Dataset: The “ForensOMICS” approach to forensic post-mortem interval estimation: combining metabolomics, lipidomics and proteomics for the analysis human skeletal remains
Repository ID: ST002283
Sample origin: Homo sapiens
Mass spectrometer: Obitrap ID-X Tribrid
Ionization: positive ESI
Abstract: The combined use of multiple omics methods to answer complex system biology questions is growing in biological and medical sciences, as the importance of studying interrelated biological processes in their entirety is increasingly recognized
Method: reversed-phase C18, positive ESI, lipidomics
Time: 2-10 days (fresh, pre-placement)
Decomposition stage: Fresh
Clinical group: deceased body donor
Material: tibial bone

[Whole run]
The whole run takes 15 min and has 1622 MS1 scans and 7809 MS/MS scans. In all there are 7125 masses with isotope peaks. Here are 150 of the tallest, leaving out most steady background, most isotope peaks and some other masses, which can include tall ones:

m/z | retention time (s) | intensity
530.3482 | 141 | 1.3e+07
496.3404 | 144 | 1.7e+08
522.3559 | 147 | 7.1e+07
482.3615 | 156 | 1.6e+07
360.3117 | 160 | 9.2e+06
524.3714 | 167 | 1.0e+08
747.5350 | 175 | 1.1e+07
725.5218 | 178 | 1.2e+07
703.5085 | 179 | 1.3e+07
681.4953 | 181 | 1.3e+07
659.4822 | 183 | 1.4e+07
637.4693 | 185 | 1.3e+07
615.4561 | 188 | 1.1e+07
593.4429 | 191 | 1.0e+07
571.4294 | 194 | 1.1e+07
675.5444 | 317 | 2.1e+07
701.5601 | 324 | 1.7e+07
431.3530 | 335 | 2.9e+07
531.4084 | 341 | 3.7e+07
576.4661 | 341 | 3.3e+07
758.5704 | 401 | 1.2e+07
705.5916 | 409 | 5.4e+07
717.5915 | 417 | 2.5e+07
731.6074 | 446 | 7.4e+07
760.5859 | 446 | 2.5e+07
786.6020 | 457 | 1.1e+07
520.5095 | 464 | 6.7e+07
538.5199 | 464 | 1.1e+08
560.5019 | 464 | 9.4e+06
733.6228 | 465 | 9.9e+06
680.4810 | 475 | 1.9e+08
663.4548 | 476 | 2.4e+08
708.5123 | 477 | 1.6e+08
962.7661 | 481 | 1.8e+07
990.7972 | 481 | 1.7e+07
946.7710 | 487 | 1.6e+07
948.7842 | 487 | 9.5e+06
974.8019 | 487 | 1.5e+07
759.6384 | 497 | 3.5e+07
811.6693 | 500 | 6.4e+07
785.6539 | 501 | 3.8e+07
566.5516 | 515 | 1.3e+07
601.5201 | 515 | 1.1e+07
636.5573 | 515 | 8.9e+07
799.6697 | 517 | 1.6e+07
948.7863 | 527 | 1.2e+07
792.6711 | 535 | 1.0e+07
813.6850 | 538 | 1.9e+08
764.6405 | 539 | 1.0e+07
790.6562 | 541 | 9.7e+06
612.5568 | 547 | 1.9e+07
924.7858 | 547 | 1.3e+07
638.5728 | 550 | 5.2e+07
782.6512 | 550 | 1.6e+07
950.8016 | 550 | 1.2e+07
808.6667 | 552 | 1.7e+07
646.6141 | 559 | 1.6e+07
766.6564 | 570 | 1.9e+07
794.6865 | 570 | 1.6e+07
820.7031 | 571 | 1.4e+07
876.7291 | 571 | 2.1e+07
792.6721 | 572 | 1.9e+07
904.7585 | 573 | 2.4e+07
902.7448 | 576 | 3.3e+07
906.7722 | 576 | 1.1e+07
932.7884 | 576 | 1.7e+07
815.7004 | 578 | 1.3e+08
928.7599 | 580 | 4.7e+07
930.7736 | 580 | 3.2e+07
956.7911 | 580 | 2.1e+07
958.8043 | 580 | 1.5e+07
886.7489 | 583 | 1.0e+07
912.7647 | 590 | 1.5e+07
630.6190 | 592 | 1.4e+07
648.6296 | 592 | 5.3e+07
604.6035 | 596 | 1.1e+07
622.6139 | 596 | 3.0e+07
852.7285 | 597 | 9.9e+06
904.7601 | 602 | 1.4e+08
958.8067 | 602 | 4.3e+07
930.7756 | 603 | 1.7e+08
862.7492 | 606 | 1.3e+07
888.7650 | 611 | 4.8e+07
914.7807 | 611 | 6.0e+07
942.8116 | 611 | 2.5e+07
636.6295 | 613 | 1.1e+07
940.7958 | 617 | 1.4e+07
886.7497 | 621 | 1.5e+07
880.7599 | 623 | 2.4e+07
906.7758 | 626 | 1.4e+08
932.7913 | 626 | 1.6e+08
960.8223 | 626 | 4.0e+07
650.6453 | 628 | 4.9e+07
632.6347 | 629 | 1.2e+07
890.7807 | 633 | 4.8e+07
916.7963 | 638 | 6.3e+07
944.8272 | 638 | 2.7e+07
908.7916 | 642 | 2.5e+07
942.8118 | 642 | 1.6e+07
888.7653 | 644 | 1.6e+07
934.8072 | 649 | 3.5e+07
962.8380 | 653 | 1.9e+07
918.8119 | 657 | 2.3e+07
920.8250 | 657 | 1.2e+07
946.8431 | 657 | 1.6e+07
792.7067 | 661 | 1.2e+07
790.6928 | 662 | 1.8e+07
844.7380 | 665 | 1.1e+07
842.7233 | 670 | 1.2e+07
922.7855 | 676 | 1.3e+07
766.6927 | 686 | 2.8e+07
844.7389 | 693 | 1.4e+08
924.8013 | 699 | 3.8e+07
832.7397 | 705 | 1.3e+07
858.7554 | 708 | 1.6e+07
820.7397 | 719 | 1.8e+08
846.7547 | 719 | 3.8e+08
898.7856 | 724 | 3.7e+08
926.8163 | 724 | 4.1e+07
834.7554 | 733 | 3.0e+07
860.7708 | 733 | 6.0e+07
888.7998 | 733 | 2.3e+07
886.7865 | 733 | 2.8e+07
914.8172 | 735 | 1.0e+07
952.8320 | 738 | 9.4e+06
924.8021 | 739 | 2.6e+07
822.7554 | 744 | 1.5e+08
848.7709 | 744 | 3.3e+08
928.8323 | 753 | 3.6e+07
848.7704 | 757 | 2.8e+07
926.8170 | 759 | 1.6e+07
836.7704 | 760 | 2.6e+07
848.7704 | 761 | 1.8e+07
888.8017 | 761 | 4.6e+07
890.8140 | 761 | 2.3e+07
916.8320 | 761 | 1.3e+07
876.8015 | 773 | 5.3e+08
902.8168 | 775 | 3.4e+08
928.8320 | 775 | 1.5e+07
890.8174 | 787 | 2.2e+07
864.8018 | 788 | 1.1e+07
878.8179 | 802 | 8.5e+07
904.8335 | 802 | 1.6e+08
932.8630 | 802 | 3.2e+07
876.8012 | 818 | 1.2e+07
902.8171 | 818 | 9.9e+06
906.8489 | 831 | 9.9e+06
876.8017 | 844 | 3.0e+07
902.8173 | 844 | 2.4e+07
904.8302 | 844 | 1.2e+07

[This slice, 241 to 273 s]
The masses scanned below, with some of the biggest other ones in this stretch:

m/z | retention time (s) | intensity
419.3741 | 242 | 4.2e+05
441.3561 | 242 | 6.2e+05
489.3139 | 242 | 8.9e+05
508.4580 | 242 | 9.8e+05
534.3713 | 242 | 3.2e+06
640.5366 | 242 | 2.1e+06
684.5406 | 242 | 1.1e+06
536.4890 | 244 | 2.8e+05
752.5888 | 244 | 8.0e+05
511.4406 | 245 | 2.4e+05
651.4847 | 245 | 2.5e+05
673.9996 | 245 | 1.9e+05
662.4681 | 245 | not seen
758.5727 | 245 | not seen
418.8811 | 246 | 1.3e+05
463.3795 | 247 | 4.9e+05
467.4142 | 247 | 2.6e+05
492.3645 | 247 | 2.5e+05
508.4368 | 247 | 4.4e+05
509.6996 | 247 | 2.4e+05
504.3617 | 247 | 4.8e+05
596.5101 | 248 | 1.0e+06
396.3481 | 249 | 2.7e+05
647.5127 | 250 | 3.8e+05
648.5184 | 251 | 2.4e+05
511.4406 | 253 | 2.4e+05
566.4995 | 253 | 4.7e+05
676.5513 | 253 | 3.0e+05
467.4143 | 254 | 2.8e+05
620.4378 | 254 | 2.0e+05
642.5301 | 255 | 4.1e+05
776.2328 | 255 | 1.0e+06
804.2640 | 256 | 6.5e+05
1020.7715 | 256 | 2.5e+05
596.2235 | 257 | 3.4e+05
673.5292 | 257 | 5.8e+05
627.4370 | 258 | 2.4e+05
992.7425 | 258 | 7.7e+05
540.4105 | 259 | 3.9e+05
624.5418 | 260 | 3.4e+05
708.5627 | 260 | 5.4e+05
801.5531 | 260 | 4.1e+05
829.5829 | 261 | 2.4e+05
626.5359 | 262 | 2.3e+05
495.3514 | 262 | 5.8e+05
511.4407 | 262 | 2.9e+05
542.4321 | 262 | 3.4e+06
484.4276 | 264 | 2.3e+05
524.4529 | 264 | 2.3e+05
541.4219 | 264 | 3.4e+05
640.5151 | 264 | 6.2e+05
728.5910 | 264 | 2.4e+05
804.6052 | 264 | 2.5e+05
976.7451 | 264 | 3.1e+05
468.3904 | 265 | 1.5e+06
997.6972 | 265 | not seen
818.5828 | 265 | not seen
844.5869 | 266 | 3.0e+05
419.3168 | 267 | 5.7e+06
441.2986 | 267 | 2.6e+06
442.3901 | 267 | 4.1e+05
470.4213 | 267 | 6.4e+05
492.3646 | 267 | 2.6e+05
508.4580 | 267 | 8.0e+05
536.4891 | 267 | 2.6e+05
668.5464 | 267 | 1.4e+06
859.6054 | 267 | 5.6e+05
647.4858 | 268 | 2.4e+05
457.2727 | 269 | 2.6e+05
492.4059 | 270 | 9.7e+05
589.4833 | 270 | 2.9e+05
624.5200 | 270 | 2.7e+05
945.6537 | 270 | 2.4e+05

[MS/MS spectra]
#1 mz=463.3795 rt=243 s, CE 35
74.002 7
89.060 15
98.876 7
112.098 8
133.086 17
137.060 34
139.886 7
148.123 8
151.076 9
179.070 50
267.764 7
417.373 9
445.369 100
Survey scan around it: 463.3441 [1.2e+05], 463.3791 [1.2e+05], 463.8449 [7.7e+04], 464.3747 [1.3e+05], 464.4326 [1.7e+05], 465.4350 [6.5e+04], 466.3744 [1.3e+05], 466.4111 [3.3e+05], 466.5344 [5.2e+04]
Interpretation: Ion formula probably C29H51O4+. The spectrum may be mixed.
Annotated peaks:
- m/z 137.060 C8H9O2+
- m/z 151.076 C9H11O2+
- m/z 179.070 C10H11O3+
- m/z 417.373 C28H49O2+ (CH2O2 lost)
- m/z 445.369 C29H49O3+ (H2O lost)
Structure candidates for C29H50O4 [M+H]+, most likely first:
- Alpha-Tocospiro A, CC(=O)C1(O)C(C)=C(C)C(=O)C12CCC(C)(CCCC(C)CCCC(C)CCCC(C)C)O2: 0.15
- CC(=O)C12OC(C)(CCCC(C)CCCC(C)CCCC(C)C)CCC1(O)C(=O)C(C)=C2C: 0.12
- CC1=C(CCC(C)(O)CCCC(C)CCCC(C)CCCC(C)C)C(=O)C2(C)OC2(C)C1=O: 0.05
- 6-henicosyl-2,4-dihydroxy-3-methylbenzoic acid, CCCCCCCCCCCCCCCCCCCCCc1cc(O)c(C)c(O)c1C(=O)O: 0.05
- none of these: 0.63

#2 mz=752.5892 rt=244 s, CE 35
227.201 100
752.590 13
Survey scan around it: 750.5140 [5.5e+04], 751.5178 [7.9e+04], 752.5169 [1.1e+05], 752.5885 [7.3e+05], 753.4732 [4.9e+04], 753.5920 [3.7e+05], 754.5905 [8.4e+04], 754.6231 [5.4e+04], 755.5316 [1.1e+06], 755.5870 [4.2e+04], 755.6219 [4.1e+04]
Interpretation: [M+NH4]+ of C40H78O11; probably CCCCCCCCCCCC(=O)OCCOCCOCCOCCOCCOCCOCCOCCOC(=O)CCCCCCCCCCC or a near isomer. Class: Glycerolipids.
Annotated peaks:
- m/z 227.201 C14H27O2+
- m/z 752.590 C40H82NO11+ (precursor)

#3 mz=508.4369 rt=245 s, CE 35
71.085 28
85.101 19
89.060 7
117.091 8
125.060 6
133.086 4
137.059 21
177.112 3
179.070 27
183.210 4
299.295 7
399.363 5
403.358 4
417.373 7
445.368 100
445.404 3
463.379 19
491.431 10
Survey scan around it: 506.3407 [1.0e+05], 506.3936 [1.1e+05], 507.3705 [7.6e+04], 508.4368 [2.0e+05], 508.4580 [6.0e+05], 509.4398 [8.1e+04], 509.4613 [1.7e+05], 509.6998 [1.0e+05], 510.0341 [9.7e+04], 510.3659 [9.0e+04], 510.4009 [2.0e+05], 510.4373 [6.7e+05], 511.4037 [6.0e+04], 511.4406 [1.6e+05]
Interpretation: Ion formula probably C31H58NO4+. The spectrum may be mixed.
Annotated peaks:
- m/z 71.085 C5H11+
- m/z 85.101 C6H13+
- m/z 117.091 C6H13O2+
- m/z 125.060 C7H9O2+
- m/z 137.059 C8H9O2+
- m/z 179.070 C10H11O3+
- m/z 299.295 C19H39O2+
- m/z 399.363 C28H47O+
- m/z 417.373 C28H49O2+ (C3H9NO2 lost)
- m/z 445.368 C29H49O3+
- m/z 463.379 C29H51O4+ (C2H7N lost)

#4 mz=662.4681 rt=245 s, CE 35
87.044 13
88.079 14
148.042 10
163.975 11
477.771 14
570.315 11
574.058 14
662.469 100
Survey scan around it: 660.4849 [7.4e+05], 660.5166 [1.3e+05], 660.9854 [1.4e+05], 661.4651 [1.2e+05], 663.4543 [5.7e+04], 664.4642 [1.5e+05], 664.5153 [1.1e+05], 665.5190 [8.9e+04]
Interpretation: Ion formula probably C31H68NO13+. A better scan would help confirm this.

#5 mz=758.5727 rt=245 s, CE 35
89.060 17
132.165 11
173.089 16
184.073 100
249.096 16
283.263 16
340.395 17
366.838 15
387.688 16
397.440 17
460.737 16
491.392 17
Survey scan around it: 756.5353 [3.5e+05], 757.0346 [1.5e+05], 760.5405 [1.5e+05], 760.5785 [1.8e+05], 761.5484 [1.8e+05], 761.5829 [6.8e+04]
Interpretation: [M+H]+ of PC 34:2, C42H80NO8P (rule-based lipid annotation).
Annotated peaks:
- m/z 184.073 C5H15NO4P+
- m/z 283.263 C18H35O2+
- m/z 340.395 C23H50N+
- m/z 397.440 C27H57O+

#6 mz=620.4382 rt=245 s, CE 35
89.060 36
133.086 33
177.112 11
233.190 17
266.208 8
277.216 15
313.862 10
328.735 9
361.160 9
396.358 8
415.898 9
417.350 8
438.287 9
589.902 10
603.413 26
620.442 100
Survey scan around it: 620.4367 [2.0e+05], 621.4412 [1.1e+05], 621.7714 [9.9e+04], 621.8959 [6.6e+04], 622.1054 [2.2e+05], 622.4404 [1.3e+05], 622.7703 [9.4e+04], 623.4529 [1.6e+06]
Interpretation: Low-mass fragments fit 133.086 C6H13O3+, 89.060 C4H9O2+.

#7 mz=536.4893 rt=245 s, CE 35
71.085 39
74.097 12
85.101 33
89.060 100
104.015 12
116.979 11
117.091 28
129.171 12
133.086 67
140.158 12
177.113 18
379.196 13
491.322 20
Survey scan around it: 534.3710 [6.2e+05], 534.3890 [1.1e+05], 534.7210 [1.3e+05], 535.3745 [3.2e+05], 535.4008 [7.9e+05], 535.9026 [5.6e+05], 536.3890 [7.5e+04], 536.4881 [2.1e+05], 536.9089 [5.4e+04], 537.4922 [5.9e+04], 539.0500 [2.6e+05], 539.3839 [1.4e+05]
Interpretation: C30H66NO6+; most likely C30H62O6 as [M+NH4]+. No structure assigned. Class: Organooxygen compounds.
Annotated peaks:
- m/z 71.085 C5H11+
- m/z 85.101 C6H13+
- m/z 117.091 C6H13O2+
Structure candidates for C30H62O6 [M+NH4]+, most likely first:
- CCCCCCCCCCCCCCCCCCCCOCCOCCOCCOCCOCCO (in silico): 0.17
- none of these: 0.83

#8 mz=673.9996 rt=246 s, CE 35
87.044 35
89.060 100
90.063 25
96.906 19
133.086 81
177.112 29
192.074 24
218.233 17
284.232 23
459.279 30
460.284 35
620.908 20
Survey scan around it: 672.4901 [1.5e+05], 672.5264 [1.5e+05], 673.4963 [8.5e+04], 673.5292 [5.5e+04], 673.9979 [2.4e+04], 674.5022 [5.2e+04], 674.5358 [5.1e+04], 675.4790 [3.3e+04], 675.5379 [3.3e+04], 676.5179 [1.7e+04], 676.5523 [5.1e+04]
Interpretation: Low-mass fragments fit 133.086 C6H13O3+, 89.060 C4H9O2+, 87.044 C4H7O2+. The spectrum may be mixed.

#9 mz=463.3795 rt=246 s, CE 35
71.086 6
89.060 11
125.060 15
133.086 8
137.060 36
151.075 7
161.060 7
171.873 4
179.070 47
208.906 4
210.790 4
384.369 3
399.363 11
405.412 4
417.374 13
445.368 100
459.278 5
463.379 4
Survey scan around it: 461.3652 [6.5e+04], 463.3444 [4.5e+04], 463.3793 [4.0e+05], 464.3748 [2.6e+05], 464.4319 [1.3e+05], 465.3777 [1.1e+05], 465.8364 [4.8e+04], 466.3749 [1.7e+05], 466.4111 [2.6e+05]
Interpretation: Ion formula probably C29H51O4+.
Annotated peaks:
- m/z 71.086 C5H11+
- m/z 125.060 C7H9O2+
- m/z 137.060 C8H9O2+
- m/z 151.075 C9H11O2+
- m/z 161.060 C10H9O2+
- m/z 179.070 C10H11O3+
- m/z 399.363 C28H47O+ (CH2O2 + H2O lost)
- m/z 417.374 C28H49O2+ (CH2O2 lost)
- m/z 445.368 C29H49O3+ (H2O lost)
- m/z 463.379 C29H51O4+ (precursor)
Structure candidates for C29H50O4 [M+H]+, most likely first:
- Alpha-Tocospiro A, CC(=O)C1(O)C(C)=C(C)C(=O)C12CCC(C)(CCCC(C)CCCC(C)CCCC(C)C)O2: 0.16
- CC(=O)C12OC(C)(CCCC(C)CCCC(C)CCCC(C)C)CCC1(O)C(=O)C(C)=C2C: 0.12
- CC1=C(CCC(C)(O)CCCC(C)CCCC(C)CCCC(C)C)C(=O)C2(C)OC2(C)C1=O: 0.05
- 6-henicosyl-2,4-dihydroxy-3-methylbenzoic acid, CCCCCCCCCCCCCCCCCCCCCc1cc(O)c(C)c(O)c1C(=O)O: 0.05
- none of these: 0.62

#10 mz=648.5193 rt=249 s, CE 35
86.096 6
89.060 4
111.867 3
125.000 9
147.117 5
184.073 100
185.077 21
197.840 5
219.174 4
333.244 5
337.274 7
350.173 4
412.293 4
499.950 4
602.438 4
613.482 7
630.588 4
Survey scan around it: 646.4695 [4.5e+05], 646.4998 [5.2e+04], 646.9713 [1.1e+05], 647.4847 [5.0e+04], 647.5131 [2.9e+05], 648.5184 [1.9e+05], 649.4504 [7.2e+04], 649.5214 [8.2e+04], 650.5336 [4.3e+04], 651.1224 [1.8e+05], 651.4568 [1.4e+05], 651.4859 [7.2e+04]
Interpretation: Tentatively the lipid SM 30:1;O2 (C35H71N2O6P, [M+H]+). The selected precursor is its M+1 isotope peak.

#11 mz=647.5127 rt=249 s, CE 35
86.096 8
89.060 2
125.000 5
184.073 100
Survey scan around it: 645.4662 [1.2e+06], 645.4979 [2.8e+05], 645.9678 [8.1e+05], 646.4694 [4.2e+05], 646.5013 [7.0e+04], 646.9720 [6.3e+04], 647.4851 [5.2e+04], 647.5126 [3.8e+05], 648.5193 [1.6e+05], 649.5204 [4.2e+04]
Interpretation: C35H72N2O6P+; most likely C35H71N2O6P as [M+H]+. No structure assigned. Class: Sphingolipids.
Annotated peaks:
- m/z 86.096 C5H12N+
- m/z 125.000 C2H6O4P+
- m/z 184.073 C5H15NO4P+

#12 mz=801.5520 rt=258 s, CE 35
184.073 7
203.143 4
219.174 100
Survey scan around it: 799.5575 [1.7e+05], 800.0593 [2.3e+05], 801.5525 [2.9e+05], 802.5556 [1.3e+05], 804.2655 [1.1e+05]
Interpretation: Ion formula probably C48H73N4O6+.
Annotated peaks:
- m/z 203.143 C14H19O+
- m/z 219.174 C15H23O+

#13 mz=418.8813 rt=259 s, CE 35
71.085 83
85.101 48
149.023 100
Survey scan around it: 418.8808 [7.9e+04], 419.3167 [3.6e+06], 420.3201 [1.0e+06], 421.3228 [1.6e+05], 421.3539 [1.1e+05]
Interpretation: Low-mass fragments fit 85.101 C6H13+, 71.085 C5H11+. The spectrum may be mixed.

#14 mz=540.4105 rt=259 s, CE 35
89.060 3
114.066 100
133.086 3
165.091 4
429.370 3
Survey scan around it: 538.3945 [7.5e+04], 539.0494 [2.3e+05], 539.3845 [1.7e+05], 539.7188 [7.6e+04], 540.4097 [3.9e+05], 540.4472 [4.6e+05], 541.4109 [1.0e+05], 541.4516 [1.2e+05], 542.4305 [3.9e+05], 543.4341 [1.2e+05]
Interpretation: Ion formula probably C27H58NO9+. The call may need more than this one scan. The spectrum may be mixed.

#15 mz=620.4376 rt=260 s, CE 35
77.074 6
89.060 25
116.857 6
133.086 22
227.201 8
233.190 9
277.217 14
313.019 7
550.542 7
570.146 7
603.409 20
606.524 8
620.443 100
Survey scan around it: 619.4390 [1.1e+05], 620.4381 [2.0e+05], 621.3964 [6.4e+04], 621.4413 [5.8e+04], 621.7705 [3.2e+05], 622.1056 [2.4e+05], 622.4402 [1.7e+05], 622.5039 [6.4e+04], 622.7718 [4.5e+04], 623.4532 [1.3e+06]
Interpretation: Mass differences fit NH3 to 603.409. Low-mass fragments fit 133.086 C6H13O3+, 89.060 C4H9O2+.

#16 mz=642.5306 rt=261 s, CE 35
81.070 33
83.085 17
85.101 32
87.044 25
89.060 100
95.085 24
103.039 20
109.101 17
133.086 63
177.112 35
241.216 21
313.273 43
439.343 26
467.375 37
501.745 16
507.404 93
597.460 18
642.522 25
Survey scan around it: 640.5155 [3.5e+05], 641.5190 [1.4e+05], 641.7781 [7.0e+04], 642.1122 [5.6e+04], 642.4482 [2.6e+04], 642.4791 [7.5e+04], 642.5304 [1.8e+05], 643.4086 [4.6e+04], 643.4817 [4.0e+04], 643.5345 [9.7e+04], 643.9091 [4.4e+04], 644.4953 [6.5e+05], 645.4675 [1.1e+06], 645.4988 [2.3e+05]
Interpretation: C37H72NO7+; most likely C37H68O7 as [M+NH4]+. No structure assigned. Class: Fatty Acyls. A better scan would help confirm this.
Annotated peaks:
- m/z 81.070 C6H9+
- m/z 83.085 C6H11+
- m/z 85.101 C6H13+
- m/z 87.044 C4H7O2+
- m/z 95.085 C7H11+
- m/z 103.039 C4H7O3+
- m/z 109.101 C8H13+
- m/z 241.216 C15H29O2+
- m/z 313.273 C19H37O3+
- m/z 439.343 C26H47O5+
Structure candidates for C37H68O7 [M+NH4]+, most likely first:
- CCCCCCCCCCCCC(O)C1CCC(C(O)CCCCCCC(O)CCCCCC2CC(CC(C)=O)C(=O)O2)O1: 0.06
- CCCCCCC(O)CCCC(O)C1CCC(C2CCC(C(O)CCCCCCCCCCCCC3CC(C)OC3=O)O2)O1: 0.04
- CCCCCCCCCCCCCCC(O)C1CCC(C(O)CCCCC(O)CCCCCC2CC(CC(C)=O)C(=O)O2)O1: 0.03
- annoglacin B, CCCCCCCCCCCCC(O)C1CCC(C(O)CCCCC(O)CCCCCCCC(O)CC2=CC(C)OC2=O)O1: 0.03
- Squamoxinone, CCCCCCCCCCCCC(O)C1CCC(C(O)CCCCCC(O)CCCCCCC2CC(CC(C)=O)C(=O)O2)O1: 0.03
- none of these: 0.81

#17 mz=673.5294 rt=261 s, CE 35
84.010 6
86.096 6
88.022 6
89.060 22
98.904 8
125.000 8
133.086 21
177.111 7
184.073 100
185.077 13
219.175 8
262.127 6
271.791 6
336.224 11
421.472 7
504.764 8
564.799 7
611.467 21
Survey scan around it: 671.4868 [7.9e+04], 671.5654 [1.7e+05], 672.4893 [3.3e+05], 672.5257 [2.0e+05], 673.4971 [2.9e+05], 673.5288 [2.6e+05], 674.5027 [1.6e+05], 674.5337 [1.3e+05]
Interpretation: C37H74N2O6P+; most likely C37H73N2O6P as [M+H]+. No structure assigned. The spectrum may be mixed.
Annotated peaks:
- m/z 86.096 C5H12N+
- m/z 125.000 C2H6O4P+
- m/z 184.073 C5H15NO4P+
- m/z 219.175 C15H23O+
- m/z 611.467 C35H66NO5P+•

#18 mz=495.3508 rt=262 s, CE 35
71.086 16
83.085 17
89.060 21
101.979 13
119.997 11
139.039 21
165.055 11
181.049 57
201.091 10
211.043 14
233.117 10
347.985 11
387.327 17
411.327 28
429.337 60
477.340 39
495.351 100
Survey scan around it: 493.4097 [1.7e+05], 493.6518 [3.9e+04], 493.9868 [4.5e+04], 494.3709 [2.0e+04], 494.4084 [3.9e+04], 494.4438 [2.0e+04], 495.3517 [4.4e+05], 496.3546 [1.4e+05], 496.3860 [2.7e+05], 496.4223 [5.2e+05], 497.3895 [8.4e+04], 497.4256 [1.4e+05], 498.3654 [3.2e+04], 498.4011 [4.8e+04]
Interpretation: Ion formula probably C29H51O4S+.
Annotated peaks:
- m/z 71.086 C5H11+
- m/z 83.085 C6H11+
- m/z 139.039 C7H7O3+
- m/z 165.055 C9H9O3+
- m/z 181.049 C9H9O4+
- m/z 201.091 C13H13O2+
- m/z 211.043 C10H11O3S+
- m/z 233.117 C14H17O3+
- m/z 387.327 C26H43O2+
- m/z 411.327 C25H47O2S+ (C4H4O2 lost)
- m/z 429.337 C28H45O3+
- m/z 477.340 C29H49O3S+ (H2O lost)
- m/z 495.351 C29H51O4S+ (precursor)

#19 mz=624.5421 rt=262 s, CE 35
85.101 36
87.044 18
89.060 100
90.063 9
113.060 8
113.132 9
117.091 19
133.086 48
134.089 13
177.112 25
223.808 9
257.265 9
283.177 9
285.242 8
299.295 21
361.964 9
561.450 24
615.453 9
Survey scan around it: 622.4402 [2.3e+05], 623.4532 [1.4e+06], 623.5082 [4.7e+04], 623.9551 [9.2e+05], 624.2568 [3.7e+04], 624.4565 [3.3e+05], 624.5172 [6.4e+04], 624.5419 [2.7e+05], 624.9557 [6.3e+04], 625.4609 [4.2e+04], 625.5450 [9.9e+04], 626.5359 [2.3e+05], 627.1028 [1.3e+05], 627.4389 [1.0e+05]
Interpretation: C34H74NO8+; most likely C34H70O8 as [M+NH4]+. No structure assigned. The spectrum may be mixed.
Annotated peaks:
- m/z 85.101 C6H13+
- m/z 87.044 C4H7O2+
- m/z 113.060 C6H9O2+
- m/z 113.132 C8H17+
- m/z 117.091 C6H13O2+
- m/z 285.242 C17H33O3+
- m/z 299.295 C19H39O2+

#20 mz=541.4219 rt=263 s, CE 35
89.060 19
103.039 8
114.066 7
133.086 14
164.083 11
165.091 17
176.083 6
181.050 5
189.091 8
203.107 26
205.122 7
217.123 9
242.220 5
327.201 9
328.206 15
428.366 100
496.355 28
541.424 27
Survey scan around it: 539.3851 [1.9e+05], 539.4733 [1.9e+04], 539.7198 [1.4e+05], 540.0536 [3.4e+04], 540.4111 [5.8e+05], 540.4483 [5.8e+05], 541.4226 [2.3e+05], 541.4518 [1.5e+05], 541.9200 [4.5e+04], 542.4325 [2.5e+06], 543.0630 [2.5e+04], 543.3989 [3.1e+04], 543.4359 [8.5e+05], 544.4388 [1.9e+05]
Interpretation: Low-mass fragments fit 133.086 C6H13O3+, 114.066 C4H8N3O+, 103.039 C4H7O3+, 89.060 C4H9O2+. Ranked ion formulas (unconfirmed): C30H57N2O6+, score 0.19.

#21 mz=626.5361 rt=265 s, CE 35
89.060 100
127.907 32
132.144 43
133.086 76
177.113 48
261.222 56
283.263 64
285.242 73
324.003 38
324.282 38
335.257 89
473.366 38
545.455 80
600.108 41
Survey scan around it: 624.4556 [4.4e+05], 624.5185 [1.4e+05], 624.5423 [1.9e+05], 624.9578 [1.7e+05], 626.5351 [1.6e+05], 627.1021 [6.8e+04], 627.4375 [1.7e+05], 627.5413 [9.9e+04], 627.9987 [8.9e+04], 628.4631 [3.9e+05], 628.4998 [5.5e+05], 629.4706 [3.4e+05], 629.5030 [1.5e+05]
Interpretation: C37H72NO6+; most likely C37H68O6 as [M+NH4]+. No structure assigned.
Annotated peaks:
- m/z 261.222 C18H29O+
- m/z 283.263 C18H35O2+
- m/z 285.242 C17H33O3+
- m/z 324.282 C24H36+•
- m/z 335.257 C21H35O3+
- m/z 545.455 C35H61O4+

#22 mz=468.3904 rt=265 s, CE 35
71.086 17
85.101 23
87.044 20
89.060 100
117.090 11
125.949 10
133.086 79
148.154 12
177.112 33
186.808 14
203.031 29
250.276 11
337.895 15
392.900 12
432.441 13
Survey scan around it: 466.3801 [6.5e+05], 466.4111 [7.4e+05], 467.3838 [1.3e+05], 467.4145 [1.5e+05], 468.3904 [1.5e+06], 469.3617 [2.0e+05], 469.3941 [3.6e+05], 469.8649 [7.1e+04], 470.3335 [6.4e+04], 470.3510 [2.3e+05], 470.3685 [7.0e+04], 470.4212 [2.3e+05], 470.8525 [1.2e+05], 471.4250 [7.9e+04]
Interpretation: Ion formula probably C24H54NO7+.
Annotated peaks:
- m/z 71.086 C5H11+
- m/z 85.101 C6H13+
- m/z 87.044 C4H7O2+
- m/z 117.090 C6H13O2+
Structure candidates for C24H50O7 [M+NH4]+, most likely first:
- Hexaethylene glycol monododecyl ether, CCCCCCCCCCCCOCCOCCOCCOCCOCCOCCO: 0.39
- none of these: 0.61

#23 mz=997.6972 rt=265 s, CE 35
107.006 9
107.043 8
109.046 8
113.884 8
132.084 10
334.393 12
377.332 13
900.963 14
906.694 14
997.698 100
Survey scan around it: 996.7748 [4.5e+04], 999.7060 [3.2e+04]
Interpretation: Ion formula probably C57H98NaO12+. Another ion of the same compound would help confirm this.

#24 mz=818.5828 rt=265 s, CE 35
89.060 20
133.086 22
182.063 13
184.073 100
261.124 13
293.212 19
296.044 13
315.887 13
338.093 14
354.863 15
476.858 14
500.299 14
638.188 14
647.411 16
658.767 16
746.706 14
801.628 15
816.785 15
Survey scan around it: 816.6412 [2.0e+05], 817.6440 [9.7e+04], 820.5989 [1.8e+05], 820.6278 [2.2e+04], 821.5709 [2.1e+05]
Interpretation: Low-mass fragments fit 133.086 C6H13O3+, 89.060 C4H9O2+.

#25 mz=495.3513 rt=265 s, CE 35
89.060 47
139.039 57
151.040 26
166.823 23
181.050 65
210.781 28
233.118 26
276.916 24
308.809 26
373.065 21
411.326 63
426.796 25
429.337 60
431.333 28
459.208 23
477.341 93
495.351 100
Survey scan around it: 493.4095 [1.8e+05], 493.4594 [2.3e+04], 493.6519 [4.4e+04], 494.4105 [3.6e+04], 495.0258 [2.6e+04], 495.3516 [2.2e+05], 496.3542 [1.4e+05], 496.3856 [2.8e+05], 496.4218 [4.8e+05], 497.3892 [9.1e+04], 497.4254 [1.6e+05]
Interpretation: Mass differences fit H2O to 477.341, CH2O2 + H2O to 431.333. Ranked ion formulas (unconfirmed): C29H51O4S+, score 0.79. Under C29H51O4S+: fragments: 477.341 C29H49O3S+, 431.333 C28H47OS+, 429.337 C28H45O3+, 411.326 C28H43O2+, 233.118 C14H17O3+, 181.050 C9H9O4+, 151.040 C8H7O3+, 139.039 C7H7O3+.

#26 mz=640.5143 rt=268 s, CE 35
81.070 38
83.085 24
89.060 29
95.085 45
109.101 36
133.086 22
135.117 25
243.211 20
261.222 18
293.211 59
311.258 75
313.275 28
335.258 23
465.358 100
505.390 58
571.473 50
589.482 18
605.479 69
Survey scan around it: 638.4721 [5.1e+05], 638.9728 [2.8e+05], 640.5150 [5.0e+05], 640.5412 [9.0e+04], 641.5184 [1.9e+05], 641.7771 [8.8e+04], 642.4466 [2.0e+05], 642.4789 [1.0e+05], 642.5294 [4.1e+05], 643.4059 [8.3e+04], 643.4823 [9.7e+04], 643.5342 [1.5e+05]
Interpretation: C37H70NO7+; most likely C37H66O7 as [M+NH4]+. No structure assigned.
Annotated peaks:
- m/z 81.070 C6H9+
- m/z 83.085 C6H11+
- m/z 95.085 C7H11+
- m/z 109.101 C8H13+
- m/z 135.117 C10H15+
- m/z 243.211 C18H27+
- m/z 261.222 C18H29O+
- m/z 293.211 C18H29O3+
- m/z 311.258 C19H35O3+
- m/z 313.275 C19H37O3+
- m/z 335.258 C21H35O3+
- m/z 465.358 C28H49O5+
- m/z 605.479 C37H65O6+ (H2O + NH3 lost)

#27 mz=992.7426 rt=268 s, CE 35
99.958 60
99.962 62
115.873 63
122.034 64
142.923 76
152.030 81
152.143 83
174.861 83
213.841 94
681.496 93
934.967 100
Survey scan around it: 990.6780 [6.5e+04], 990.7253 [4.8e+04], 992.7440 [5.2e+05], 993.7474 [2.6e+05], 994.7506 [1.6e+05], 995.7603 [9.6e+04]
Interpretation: Ion formula probably C57H102NO12+. A better scan would help confirm this. Some main peaks are unassigned, so the spectrum may be mixed.

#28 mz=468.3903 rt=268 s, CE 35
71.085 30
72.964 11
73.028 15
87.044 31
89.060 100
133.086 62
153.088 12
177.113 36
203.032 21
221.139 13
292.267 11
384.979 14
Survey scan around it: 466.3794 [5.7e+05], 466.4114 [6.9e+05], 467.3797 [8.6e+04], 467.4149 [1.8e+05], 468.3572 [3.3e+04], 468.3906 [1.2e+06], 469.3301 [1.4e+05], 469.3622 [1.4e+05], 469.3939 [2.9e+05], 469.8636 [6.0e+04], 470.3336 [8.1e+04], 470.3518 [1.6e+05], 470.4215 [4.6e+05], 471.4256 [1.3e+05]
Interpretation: C24H54NO7+; most likely C24H50O7 as [M+NH4]+. No structure assigned.
Annotated peaks:
- m/z 71.085 C5H11+
- m/z 73.028 C3H5O2+
- m/z 87.044 C4H7O2+
Structure candidates for C24H50O7 [M+NH4]+, most likely first:
- Hexaethylene glycol monododecyl ether, CCCCCCCCCCCCOCCOCCOCCOCCOCCOCCO: 0.30
- none of these: 0.70

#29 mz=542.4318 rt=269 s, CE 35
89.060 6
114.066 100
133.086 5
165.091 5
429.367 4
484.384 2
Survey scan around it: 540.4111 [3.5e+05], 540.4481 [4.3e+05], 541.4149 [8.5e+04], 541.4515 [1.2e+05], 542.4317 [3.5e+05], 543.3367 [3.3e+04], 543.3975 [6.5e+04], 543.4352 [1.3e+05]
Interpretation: Low-mass fragments fit 114.066 C4H8N3O+, 89.060 C4H9O2+. Ranked ion formulas (unconfirmed): C33H56N3O3+, score 0.36.

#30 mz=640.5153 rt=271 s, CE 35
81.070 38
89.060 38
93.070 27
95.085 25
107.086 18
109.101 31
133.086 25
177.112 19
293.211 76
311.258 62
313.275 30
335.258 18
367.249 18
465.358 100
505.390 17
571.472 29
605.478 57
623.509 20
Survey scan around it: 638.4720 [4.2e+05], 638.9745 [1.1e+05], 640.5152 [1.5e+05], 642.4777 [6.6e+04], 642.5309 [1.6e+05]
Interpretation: Ion formula probably C37H70NO7+.
Annotated peaks:
- m/z 81.070 C6H9+
- m/z 93.070 C7H9+
- m/z 95.085 C7H11+
- m/z 107.086 C8H11+
- m/z 109.101 C8H13+
- m/z 293.211 C18H29O3+
- m/z 311.258 C19H35O3+
- m/z 313.275 C22H35N+•
- m/z 335.258 C21H35O3+
- m/z 465.358 C28H49O5+
- m/z 605.478 C37H65O6+ (H2O + NH3 lost)
- m/z 623.509 C37H69NO6+•

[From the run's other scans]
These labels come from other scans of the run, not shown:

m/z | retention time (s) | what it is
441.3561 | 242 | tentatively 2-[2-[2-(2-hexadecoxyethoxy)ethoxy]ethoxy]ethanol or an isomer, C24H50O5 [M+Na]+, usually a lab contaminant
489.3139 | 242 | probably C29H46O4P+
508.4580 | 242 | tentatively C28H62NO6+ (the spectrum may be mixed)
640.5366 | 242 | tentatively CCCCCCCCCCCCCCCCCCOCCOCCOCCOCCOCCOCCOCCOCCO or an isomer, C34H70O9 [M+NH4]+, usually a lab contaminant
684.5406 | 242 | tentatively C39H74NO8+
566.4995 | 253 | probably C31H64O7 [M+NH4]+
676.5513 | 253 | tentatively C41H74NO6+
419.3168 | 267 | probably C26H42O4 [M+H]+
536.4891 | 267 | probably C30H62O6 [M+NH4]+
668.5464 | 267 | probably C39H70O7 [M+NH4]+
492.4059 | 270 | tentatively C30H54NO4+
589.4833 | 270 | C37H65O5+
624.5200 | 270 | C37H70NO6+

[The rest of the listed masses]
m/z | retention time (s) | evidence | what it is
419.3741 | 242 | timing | probably [M+H]+ of the molecule that gives 441.3561 (C24H50O5), usually a lab contaminant
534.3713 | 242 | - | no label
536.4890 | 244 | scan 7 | probably C30H62O6 [M+NH4]+
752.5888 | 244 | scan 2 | likely CCCCCCCCCCCC(=O)OCCOCCOCCOCCOCCOCCOCCOCCOC(=O)CCCCCCCCCCC or an isomer, C40H78O11 [M+NH4]+, usually a lab contaminant
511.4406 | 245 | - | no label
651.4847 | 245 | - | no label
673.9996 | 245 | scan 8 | no label
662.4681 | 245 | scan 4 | tentatively C31H68NO13+ (not in the survey scan, so doubtful)
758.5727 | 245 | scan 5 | PC 34:2, C42H80NO8P [M+H]+ (not in the survey scan, so doubtful)
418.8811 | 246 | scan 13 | no label
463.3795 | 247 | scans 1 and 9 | tentatively C29H51O4+ (the spectrum may be mixed)
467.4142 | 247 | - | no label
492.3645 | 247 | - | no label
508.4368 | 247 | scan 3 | tentatively C31H58NO4+ (the spectrum may be mixed)
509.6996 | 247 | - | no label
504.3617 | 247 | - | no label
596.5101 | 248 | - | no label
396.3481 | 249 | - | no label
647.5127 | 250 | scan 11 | probably C35H71N2O6P [M+H]+
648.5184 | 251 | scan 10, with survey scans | probably an isotope peak of 647.5127
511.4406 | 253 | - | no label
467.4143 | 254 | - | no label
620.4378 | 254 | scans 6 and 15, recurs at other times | no label (perhaps background, or a peak's tail)
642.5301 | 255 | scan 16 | probably C37H68O7 [M+NH4]+
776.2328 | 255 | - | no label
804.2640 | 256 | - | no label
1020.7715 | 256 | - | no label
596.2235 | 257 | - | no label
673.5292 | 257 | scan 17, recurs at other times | probably C37H73N2O6P [M+H]+ (the spectrum may be mixed) (perhaps background, or a peak's tail)
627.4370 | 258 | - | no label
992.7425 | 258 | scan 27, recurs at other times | tentatively C57H102NO12+ (the spectrum may be mixed) (perhaps background, or a peak's tail)
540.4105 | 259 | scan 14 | tentatively C27H58NO9+ (the spectrum may be mixed)
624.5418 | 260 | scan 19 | probably C34H70O8 [M+NH4]+ (the spectrum may be mixed)
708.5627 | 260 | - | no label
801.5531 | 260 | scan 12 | tentatively C48H73N4O6+
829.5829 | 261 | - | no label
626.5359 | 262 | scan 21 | probably C37H68O6 [M+NH4]+
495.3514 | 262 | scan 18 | tentatively C29H51O4S+
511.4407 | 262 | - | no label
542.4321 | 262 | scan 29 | no label
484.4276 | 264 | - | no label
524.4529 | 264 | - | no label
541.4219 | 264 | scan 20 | no label
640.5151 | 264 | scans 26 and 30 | probably C37H66O7 [M+NH4]+
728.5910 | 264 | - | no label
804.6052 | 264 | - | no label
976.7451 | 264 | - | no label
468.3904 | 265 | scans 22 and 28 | probably C24H50O7 [M+NH4]+
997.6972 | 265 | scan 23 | tentatively C57H98NaO12+ (not in the survey scan, so doubtful)
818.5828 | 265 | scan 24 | no label
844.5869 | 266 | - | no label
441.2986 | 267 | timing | probably [M+Na]+ of the molecule that gives 419.3168 (C26H42O4)
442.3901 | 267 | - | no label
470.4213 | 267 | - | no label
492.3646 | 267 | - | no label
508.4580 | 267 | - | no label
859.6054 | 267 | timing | probably [2M+Na]+ of the molecule that gives 419.3168 (C26H42O4)
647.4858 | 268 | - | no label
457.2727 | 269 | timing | probably [M+K]+ of the molecule that gives 419.3168 (C26H42O4)
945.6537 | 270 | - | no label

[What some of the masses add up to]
- At 242 s, 2 masses probably come from one molecule, tentatively 2-[2-[2-(2-hexadecoxyethoxy)ethoxy]ethoxy]ethanol or an isomer (C24H50O5), usually a lab contaminant: 441.3561 [M+Na]+ and 419.3741 [M+H]+.
- At 267 s, 4 masses probably come from one molecule, C26H42O4: 419.3168 [M+H]+, 441.2986 [M+Na]+, 457.2727 [M+K]+ and 859.6054 [2M+Na]+.